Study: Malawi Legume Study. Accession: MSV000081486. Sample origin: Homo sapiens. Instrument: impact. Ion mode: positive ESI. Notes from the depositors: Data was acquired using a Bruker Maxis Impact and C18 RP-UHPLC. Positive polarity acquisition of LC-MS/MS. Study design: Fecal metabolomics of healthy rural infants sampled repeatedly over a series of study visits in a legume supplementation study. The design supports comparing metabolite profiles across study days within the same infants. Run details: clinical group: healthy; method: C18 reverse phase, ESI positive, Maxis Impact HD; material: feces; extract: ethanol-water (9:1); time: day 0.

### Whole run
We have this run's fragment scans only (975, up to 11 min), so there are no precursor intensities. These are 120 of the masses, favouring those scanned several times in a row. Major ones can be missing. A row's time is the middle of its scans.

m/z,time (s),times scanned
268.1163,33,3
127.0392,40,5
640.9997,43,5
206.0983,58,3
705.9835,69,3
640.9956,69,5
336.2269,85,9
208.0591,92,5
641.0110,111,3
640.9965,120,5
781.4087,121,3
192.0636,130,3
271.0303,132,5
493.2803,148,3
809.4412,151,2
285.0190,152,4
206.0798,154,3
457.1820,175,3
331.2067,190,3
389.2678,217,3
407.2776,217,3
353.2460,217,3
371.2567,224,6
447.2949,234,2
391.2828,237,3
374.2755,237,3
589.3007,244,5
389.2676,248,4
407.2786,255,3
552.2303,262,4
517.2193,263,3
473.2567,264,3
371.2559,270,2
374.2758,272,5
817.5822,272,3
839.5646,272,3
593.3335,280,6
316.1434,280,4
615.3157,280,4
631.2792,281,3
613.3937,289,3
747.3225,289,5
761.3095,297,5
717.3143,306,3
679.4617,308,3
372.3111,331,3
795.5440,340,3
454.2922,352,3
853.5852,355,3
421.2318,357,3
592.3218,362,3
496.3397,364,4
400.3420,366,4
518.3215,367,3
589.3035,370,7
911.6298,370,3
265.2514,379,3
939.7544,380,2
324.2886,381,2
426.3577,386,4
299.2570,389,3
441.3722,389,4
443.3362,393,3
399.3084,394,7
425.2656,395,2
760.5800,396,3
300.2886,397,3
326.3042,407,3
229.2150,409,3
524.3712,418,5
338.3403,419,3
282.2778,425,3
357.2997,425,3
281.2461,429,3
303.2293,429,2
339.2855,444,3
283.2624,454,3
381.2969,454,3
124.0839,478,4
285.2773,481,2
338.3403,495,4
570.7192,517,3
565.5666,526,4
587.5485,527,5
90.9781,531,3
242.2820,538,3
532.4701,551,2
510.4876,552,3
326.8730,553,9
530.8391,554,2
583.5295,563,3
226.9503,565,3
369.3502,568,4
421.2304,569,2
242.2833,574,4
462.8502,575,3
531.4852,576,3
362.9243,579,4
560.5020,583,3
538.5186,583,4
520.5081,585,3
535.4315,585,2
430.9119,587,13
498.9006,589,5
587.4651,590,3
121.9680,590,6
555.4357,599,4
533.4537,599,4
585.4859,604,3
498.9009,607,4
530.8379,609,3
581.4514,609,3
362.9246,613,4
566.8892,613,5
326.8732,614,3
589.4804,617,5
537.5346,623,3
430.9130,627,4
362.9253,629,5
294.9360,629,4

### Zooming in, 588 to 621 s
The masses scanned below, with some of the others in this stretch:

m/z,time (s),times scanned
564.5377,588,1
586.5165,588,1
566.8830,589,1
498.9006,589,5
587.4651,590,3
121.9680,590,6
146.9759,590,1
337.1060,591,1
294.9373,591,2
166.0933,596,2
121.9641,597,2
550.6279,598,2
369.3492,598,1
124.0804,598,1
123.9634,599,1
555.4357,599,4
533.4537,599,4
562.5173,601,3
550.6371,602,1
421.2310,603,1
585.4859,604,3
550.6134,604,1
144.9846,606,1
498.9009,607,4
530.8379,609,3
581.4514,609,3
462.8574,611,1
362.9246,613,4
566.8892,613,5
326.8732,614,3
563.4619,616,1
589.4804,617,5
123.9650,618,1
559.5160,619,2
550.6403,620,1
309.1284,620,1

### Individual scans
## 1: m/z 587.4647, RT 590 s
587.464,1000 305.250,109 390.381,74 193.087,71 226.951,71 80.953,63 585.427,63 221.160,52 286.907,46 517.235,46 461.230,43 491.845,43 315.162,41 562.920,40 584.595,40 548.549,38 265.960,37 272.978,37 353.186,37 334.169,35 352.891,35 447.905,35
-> Tentative composition C37H63O5+. This scan alone may not settle the call.

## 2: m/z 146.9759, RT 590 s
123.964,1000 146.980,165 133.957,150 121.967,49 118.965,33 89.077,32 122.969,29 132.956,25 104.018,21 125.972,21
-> Likely inorganic or metal-containing ion.

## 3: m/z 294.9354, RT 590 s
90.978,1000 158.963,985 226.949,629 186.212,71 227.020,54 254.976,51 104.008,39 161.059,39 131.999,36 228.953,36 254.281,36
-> Likely inorganic or metal-containing ion.

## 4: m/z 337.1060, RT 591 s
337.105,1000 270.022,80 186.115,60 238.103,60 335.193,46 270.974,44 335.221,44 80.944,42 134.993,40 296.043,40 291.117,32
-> Tentative composition C18H18NaO5+. This scan alone may not settle the call.

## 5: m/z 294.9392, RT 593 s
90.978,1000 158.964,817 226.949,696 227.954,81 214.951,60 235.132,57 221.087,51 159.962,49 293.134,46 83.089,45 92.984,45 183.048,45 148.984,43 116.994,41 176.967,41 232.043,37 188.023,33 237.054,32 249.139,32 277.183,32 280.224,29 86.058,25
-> Likely salt cluster ion.

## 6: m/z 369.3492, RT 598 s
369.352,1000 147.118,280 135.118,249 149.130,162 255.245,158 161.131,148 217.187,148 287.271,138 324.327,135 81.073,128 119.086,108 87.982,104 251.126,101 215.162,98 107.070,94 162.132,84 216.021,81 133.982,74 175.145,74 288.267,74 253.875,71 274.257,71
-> Tentative composition C27H45+. This spectrum alone may not be enough to confirm it.

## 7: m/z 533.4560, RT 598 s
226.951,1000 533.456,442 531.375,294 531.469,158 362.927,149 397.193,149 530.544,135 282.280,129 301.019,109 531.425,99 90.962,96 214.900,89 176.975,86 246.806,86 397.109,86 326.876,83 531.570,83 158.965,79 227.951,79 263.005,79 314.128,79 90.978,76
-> Composition C32H62NaO4+; not identified further. Another ion of the same compound would help confirm this. Much of the strong signal is not assigned to this ion.

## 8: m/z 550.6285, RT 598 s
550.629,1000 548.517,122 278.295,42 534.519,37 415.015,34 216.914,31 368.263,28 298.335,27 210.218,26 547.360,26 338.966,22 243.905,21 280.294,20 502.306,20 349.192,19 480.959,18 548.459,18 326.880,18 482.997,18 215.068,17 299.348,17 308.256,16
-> Tentative composition C38H80N+.

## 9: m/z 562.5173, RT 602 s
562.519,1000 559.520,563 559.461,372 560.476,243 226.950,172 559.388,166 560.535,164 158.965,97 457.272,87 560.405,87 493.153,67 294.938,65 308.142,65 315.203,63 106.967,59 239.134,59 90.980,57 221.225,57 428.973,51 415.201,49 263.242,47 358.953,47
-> Tentative composition C36H68NO3+. This scan alone may not settle the call. Much of the strong signal is not assigned to this ion.

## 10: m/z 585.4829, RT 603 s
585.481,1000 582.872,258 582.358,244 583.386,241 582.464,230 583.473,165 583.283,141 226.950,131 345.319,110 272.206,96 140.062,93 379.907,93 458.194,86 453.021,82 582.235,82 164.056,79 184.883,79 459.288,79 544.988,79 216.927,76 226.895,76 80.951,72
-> Tentative composition C36H66NaO4+. This scan alone may not settle the call.

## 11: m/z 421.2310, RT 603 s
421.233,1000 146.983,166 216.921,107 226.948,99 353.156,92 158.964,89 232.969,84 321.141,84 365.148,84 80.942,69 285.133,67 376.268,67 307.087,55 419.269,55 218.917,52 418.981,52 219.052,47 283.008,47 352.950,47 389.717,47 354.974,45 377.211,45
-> [M+Na]+ of C18H39O7P; best candidate, uncertain: Tri(butoxyethyl)phosphate, CCCCOCCOP(=O)(OCCOCCCC)OCCOCCCC.

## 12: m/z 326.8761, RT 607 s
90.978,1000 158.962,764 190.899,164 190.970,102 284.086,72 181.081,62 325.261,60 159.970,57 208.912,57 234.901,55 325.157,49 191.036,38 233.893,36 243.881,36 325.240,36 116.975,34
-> Likely salt cluster ion: C2H6O6Cl2Na4K+.

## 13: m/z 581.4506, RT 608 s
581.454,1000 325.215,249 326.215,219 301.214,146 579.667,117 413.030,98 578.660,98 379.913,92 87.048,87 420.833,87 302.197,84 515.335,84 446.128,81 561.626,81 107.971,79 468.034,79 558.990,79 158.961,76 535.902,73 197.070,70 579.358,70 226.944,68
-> Tentative composition C36H62NaO4+. This scan alone may not settle the call.

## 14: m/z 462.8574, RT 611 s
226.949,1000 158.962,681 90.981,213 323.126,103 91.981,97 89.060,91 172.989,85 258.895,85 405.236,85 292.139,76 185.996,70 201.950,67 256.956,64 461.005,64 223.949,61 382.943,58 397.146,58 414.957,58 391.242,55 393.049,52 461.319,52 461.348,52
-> Likely inorganic or metal-containing ion.

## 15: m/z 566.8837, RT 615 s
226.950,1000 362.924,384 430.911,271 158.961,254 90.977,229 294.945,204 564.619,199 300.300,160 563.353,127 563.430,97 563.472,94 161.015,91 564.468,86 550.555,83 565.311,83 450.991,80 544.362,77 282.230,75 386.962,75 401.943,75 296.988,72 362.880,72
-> Likely inorganic or metal-containing ion. This scan alone may not settle the call.

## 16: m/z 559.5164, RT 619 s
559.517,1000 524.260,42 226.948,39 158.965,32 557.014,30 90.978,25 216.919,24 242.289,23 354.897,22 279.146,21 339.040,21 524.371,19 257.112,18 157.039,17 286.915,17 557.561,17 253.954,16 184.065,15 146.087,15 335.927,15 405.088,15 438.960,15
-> Tentative composition C34H68N2NaO2+. Another ion of the same compound would help confirm this.

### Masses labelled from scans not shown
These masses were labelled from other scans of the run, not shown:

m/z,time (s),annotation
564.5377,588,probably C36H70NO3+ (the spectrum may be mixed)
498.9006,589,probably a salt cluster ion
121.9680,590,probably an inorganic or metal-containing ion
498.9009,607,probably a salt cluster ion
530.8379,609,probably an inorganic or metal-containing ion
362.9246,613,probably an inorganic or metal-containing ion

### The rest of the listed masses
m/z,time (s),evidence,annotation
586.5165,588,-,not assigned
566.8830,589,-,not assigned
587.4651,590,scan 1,tentatively C37H63O5+
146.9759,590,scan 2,probably an inorganic or metal-containing ion
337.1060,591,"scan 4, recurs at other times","tentatively C18H18NaO5+ (perhaps background, or a peak's tail)"
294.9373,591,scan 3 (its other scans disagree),probably an inorganic or metal-containing ion
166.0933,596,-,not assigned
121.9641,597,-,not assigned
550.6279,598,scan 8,tentatively C38H80N+
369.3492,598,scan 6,tentatively C27H45+
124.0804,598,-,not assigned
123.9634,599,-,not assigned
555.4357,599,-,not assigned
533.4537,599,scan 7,probably C32H62NaO4+ (the spectrum may be mixed)
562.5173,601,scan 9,tentatively C36H68NO3+ (the spectrum may be mixed)
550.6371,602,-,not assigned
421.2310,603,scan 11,"tentatively Tri(butoxyethyl)phosphate, C18H39O7P [M+Na]+, usually a lab contaminant"
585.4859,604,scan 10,tentatively C36H66NaO4+
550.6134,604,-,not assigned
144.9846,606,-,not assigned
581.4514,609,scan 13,tentatively C36H62NaO4+
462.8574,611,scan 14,probably an inorganic or metal-containing ion
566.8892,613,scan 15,probably an inorganic or metal-containing ion
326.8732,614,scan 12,probably a salt cluster ion
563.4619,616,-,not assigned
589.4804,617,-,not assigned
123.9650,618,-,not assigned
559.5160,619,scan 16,tentatively C34H68N2NaO2+
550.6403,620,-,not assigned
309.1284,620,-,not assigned